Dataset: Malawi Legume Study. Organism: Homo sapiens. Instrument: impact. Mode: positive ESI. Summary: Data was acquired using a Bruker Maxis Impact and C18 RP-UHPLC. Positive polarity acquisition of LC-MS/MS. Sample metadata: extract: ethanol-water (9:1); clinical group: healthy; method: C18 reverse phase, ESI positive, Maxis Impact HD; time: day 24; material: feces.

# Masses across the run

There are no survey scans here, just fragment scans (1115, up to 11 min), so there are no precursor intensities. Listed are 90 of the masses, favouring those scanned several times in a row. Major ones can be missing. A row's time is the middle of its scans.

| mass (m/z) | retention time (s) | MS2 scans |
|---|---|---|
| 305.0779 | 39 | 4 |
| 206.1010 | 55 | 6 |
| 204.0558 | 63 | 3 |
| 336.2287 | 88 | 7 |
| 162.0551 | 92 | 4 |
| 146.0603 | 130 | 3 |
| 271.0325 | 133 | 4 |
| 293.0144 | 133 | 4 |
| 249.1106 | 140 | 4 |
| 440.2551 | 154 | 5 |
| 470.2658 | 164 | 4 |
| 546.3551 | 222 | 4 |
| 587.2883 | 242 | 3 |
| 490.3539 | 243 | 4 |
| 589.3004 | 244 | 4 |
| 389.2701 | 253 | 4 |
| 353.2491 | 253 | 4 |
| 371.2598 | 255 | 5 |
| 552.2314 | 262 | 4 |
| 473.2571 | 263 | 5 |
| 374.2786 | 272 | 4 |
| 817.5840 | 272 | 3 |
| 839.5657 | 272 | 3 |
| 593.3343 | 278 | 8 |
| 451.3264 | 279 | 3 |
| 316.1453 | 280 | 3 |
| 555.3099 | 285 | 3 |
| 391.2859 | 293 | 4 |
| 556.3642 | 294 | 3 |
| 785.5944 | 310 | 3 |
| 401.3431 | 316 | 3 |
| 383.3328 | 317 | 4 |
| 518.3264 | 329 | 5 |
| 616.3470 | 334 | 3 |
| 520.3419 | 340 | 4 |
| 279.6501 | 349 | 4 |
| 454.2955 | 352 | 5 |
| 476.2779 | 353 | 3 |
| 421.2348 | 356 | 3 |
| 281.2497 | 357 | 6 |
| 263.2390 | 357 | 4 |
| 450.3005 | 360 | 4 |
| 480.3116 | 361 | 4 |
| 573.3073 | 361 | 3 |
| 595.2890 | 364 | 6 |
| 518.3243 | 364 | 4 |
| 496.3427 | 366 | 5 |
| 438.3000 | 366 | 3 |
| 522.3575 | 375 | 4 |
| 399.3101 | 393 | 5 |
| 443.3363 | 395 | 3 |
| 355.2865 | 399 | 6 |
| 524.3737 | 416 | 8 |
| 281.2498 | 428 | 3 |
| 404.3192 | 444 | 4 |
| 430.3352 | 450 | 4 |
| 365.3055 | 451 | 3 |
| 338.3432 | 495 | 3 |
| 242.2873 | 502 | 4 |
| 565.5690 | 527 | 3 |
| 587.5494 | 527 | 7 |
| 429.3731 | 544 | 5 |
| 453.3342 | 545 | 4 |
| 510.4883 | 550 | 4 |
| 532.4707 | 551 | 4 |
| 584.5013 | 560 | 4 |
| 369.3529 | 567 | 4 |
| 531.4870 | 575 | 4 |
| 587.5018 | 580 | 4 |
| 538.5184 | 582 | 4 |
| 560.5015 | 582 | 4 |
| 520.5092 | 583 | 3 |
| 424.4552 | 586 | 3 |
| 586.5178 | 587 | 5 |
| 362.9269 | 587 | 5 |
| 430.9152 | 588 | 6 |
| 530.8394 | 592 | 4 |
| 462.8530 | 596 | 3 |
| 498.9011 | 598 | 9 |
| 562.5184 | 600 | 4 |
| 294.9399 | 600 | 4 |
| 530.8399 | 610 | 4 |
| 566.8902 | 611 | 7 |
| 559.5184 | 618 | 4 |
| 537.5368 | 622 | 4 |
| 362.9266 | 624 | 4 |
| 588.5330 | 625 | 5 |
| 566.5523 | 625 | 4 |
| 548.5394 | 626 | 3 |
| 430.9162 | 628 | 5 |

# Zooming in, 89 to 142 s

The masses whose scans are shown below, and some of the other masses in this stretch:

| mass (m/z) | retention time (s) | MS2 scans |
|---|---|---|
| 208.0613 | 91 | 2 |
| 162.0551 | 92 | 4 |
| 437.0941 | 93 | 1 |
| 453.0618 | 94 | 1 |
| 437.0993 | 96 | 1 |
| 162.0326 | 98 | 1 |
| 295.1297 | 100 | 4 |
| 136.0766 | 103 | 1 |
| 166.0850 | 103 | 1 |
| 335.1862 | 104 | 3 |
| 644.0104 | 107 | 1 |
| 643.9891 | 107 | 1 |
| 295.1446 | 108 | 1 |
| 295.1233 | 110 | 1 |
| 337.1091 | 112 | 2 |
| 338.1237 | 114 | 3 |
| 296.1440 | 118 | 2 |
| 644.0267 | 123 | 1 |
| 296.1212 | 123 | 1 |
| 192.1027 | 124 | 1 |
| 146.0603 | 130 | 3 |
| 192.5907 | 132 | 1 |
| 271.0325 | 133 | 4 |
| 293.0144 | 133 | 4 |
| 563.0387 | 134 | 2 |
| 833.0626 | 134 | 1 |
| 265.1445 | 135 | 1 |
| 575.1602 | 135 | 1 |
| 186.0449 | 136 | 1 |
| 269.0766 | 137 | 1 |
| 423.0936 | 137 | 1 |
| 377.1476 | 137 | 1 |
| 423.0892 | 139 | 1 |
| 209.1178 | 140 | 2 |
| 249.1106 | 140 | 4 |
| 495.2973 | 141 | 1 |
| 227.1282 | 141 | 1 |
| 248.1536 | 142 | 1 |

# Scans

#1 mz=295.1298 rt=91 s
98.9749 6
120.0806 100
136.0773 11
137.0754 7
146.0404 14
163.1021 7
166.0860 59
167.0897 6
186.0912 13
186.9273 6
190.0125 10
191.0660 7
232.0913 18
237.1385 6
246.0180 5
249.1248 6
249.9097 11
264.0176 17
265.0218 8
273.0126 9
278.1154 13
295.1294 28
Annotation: C14H19N2O5+; most likely C14H18N2O5 as [M+H]+. No structure assigned.
Assigned peaks:
  m/z 295.1294 C14H19N2O5+ (precursor)
  m/z 249.1248 C13H17N2O3+ (loss of CH2O2)
  m/z 191.0660 C6H11N2O5+
  m/z 186.0912 C12H12NO+
  m/z 166.0860 C9H12NO2+
  m/z 136.0773 C8H10NO+
  m/z 120.0806 C8H10N+
Chance of each structure for C14H18N2O5 [M+H]+:
  0.34 Glutamylphenylalanine, NC(CCC(=O)NC(Cc1ccccc1)C(=O)O)C(=O)O
  0.66 not listed

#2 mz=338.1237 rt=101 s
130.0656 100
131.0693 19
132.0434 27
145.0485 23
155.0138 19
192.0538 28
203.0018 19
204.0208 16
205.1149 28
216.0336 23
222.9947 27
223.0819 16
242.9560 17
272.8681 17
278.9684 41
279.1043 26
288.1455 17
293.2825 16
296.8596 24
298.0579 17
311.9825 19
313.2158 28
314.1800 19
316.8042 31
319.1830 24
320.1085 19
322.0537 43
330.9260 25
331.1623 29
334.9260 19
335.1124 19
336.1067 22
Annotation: Composition C16H20NO7+; not identified further. This scan alone may not settle the call.

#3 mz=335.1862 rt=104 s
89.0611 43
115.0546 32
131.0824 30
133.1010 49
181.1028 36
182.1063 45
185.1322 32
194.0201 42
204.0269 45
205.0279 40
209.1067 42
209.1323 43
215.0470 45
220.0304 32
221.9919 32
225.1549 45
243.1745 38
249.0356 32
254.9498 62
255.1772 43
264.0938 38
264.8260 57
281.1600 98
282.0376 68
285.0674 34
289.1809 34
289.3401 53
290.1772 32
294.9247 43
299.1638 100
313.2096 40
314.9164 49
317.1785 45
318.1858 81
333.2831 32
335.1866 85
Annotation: Best ion formula, uncertain: C19H27O5+. Some main peaks are unassigned, so the spectrum may be mixed.

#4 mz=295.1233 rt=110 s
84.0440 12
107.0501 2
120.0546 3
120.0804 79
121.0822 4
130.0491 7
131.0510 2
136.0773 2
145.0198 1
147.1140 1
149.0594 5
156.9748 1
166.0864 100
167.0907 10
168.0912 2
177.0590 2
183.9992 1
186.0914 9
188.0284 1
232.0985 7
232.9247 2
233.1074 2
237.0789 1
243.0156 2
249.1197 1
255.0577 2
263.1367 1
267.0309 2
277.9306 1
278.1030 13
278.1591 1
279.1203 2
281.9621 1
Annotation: Ranked ion formulas (unconfirmed): C13H19N4O2S+, score 0.19. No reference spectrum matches.

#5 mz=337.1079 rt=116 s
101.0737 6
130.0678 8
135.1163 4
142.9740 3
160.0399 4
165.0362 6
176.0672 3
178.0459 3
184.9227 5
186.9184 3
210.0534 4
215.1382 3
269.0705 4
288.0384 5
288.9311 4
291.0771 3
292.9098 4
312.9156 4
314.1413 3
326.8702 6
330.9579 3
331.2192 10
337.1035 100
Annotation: Composition C18H18NaO5+; not identified further. Another ion of the same compound would help confirm this.

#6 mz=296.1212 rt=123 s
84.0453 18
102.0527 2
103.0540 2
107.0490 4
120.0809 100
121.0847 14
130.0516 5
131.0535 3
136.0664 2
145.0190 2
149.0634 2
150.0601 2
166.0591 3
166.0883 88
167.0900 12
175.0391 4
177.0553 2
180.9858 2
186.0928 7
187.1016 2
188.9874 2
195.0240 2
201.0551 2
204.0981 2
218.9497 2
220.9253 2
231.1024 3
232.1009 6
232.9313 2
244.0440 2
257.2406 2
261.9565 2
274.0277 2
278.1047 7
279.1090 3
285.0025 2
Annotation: Fragments with one fitting formula: 84.0453 C4H6NO+. Possible markers: 84.0453 (glutamate or glutamine fragment). No formula scored well. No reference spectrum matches.

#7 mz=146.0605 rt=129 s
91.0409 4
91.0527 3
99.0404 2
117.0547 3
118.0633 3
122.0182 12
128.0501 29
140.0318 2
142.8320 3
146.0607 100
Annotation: Composition C9H8NO+; not identified further. This scan alone may not settle the call.
Assigned peaks:
  m/z 146.0607 C9H8NO+ (precursor)
  m/z 128.0501 C9H6N+ (loss of H2O)

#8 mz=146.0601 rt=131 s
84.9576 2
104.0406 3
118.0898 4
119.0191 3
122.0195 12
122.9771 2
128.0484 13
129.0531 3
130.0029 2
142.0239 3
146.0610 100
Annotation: Best ion formula, uncertain: C9H8NO+.

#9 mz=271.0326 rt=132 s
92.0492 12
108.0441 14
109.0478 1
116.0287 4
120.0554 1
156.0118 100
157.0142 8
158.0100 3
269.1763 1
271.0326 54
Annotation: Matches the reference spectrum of sulfamethizole. Formula C9H10N4O2S2, ion [M+H]+, structure Nc1ccc(S(=O)(=O)Nc2nnc(C)s2)cc1.
Assigned peaks:
  m/z 271.0326 C9H11N4O2S2+ (precursor)
  m/z 158.0100 C6H8NS2+
  m/z 156.0118 C6H6NO2S+ (*S(=O)(=O)c1ccc(N)cc1)
  m/z 116.0287 C3H6N3S+
  m/z 108.0441 C6H6NO+
  m/z 92.0492 C6H6N+ (*c1ccc(N)cc1)

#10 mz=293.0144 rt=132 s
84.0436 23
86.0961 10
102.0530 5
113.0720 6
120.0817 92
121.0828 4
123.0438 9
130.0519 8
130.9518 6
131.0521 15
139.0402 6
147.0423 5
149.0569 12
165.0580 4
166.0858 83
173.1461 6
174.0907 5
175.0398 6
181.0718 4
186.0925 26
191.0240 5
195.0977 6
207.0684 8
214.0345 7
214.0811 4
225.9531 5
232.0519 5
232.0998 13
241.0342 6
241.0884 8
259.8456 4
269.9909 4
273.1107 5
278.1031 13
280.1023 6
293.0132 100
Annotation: Comes out with scan 9, and together they fit one molecule, C9H10N4O2S2, as [M+H]+ there and [M+Na]+ here. [M+Na]+ of C9H10N4O2S2; probably sulfamethizole, Cc1nnc(NS(=O)(=O)c2ccc(N)cc2)s1 or a near isomer. Class: Benzene and substituted derivatives. This scan alone may not settle the call.
Assigned peaks:
  m/z 293.0132 C9H10N4NaO2S2+ (precursor)
  m/z 191.0240 C7H8N2NaOS+
  m/z 181.0718 C7H9N4O2+
  m/z 147.0423 C7H8NaO2+
  m/z 123.0438 C7H7O2+
  m/z 120.0817 C8H10N+
  m/z 113.0720 C5H9N2O+
Chance of each structure for C9H10N4O2S2 [M+Na]+:
  0.24 sulfamethizole, Cc1nnc(NS(=O)(=O)c2ccc(N)cc2)s1
  0.76 not listed

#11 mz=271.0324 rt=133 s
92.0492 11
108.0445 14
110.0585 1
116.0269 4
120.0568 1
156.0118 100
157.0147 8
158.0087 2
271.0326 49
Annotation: sulfamethizole, C9H10N4O2S2, [M+H]+, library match (level 2). SMILES Cc1nnc(NS(=O)(=O)c2ccc(N)cc2)s1.
Assigned peaks:
  m/z 271.0326 C9H11N4O2S2+ (precursor)
  m/z 158.0087 C6H8NS2+
  m/z 156.0118 C6H6NO2S+ (*S(=O)(=O)c1ccc(N)cc1)
  m/z 116.0269 C3H6N3S+
  m/z 108.0445 C6H6NO+
  m/z 92.0492 C6H6N+ (*c1ccc(N)cc1)

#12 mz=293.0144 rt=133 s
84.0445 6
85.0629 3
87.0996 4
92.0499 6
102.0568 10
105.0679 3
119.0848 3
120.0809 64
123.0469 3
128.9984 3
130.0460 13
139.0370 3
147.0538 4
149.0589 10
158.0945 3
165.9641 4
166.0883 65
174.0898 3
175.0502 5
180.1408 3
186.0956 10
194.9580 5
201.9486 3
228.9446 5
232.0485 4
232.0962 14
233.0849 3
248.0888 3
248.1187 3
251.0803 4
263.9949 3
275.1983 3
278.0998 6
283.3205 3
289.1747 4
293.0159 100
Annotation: Appears at about the same time as scan 9, and the two masses fit one molecule, C9H10N4O2S2, as [M+H]+ there and [M+Na]+ here. So this ion is probably C9H10N4NaO2S2+.

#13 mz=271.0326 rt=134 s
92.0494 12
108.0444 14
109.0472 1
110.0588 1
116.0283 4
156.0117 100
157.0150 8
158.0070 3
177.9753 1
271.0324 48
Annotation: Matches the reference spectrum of sulfamethizole. Formula C9H10N4O2S2, ion [M+H]+, structure Nc1ccc(S(=O)(=O)Nc2nnc(C)s2)cc1.
Assigned peaks:
  m/z 271.0324 C9H11N4O2S2+ (precursor)
  m/z 156.0117 C6H6NO2S+ (*S(=O)(=O)c1ccc(N)cc1)
  m/z 116.0283 C3H6N3S+
  m/z 108.0444 C6H6NO+
  m/z 92.0494 C6H6N+ (*c1ccc(N)cc1)

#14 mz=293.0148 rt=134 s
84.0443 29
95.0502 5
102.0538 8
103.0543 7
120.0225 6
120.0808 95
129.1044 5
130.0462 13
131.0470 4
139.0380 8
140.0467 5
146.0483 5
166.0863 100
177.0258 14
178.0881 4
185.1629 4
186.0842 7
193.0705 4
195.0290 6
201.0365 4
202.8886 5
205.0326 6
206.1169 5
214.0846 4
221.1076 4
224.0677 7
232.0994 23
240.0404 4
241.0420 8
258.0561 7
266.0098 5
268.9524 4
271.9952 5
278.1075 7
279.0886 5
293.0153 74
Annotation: Elutes with scan 9, and together they fit one molecule, C9H10N4O2S2, as [M+H]+ there and [M+Na]+ here. [M+Na]+ of C9H10N4O2S2; probably sulfamethizole, Cc1nnc(NS(=O)(=O)c2ccc(N)cc2)s1 or a near isomer. This scan alone may not settle the call.
Assigned peaks:
  m/z 293.0153 C9H10N4NaO2S2+ (precursor)
  m/z 120.0808 C8H10N+
  m/z 95.0502 C6H7O+
  m/z 84.0443 C4H6NO+
Chance of each structure for C9H10N4O2S2 [M+Na]+:
  0.24 sulfamethizole, Cc1nnc(NS(=O)(=O)c2ccc(N)cc2)s1
  0.76 not listed

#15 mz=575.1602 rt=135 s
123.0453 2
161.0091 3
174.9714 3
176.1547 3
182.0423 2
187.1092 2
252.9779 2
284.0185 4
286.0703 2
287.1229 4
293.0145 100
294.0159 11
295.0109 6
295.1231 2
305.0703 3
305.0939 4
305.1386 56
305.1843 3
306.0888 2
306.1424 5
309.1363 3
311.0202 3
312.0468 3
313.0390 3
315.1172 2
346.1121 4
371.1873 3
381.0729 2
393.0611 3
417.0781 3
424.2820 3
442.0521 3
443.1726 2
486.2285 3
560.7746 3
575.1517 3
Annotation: Ranked ion formulas (unconfirmed): C24H31O16+, score 0.24. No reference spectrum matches.

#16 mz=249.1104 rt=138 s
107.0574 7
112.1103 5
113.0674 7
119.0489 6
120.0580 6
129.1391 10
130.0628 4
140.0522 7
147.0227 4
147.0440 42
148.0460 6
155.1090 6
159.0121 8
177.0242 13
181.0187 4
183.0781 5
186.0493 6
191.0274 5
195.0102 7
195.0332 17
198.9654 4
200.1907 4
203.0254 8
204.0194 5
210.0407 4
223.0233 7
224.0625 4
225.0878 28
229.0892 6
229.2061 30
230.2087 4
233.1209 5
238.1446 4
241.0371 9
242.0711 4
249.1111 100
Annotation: Best ion formula, uncertain: C12H18NaO4+.

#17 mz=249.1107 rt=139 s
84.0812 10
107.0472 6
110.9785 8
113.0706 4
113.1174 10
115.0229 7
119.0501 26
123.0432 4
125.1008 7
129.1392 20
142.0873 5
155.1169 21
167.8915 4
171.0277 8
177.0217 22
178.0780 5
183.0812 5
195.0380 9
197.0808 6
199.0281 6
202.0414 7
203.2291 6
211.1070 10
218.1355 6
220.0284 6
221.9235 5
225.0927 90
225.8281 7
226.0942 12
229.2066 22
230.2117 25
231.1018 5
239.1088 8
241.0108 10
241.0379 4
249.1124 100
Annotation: Fragments with one fitting formula: 129.1392 C7H17N2+, 84.0812 C5H10N+. No formula scored well. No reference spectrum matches.

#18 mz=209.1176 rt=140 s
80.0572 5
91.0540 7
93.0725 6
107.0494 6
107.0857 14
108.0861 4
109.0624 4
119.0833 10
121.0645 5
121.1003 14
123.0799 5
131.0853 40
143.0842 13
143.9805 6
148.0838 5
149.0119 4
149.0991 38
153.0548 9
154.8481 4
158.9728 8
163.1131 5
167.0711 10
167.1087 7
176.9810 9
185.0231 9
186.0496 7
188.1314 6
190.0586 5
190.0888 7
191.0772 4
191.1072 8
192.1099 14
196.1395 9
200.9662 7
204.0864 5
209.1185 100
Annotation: Composition C12H17O3+; not identified further.

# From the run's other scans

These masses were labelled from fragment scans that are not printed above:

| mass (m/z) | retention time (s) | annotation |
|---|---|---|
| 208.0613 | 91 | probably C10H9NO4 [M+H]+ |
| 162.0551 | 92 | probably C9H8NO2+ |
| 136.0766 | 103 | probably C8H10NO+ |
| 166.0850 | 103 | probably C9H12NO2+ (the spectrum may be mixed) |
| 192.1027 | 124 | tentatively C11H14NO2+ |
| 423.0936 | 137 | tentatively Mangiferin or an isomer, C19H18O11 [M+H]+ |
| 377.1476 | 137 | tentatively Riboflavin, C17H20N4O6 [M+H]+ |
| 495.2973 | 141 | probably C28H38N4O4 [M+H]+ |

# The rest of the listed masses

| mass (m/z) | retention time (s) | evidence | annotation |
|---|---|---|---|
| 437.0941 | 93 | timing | probably [2M+Na]+ of the molecule that gives 208.0613 (C10H9NO4) |
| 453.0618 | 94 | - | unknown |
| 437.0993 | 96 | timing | probably [2M+Na]+ of the molecule that gives 208.0613 (C10H9NO4) |
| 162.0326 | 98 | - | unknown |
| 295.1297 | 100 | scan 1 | probably C14H18N2O5 [M+H]+ |
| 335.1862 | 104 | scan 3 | tentatively C19H27O5+ (the spectrum may be mixed) |
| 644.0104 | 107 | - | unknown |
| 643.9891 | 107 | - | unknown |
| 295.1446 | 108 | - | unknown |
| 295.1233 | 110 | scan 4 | unknown |
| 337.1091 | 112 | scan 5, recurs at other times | probably C18H18NaO5+ (perhaps background, or a peak's tail) |
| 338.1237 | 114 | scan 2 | probably C16H20NO7+ |
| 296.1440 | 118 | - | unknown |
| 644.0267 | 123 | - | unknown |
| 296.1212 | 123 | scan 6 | unknown |
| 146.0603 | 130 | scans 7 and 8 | probably C9H8NO+ |
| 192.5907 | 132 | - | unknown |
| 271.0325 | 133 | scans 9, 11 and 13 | putatively sulfamethizole, C9H10N4O2S2 [M+H]+, often an added standard |
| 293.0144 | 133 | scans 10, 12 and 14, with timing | probably [M+Na]+ of the molecule that gives 271.0325 (putatively sulfamethizole), often an added standard |
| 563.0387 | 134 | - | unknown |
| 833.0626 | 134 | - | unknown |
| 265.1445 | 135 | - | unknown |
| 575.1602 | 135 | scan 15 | unknown |
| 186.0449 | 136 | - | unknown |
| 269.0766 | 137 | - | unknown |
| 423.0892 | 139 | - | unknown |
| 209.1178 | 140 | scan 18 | probably C12H17O3+ |
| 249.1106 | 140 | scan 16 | tentatively C12H18NaO4+ |
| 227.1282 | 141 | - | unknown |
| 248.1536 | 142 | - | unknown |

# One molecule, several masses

- At 91 s, 3 masses probably come from one molecule, C10H9NO4: 208.0613 [M+H]+, 437.0941 [2M+Na]+ and 437.0993 [2M+Na]+.
- At 133 s, 2 masses probably come from one molecule, putatively sulfamethizole (C9H10N4O2S2), often an added standard: 271.0325 [M+H]+ and 293.0144 [M+Na]+.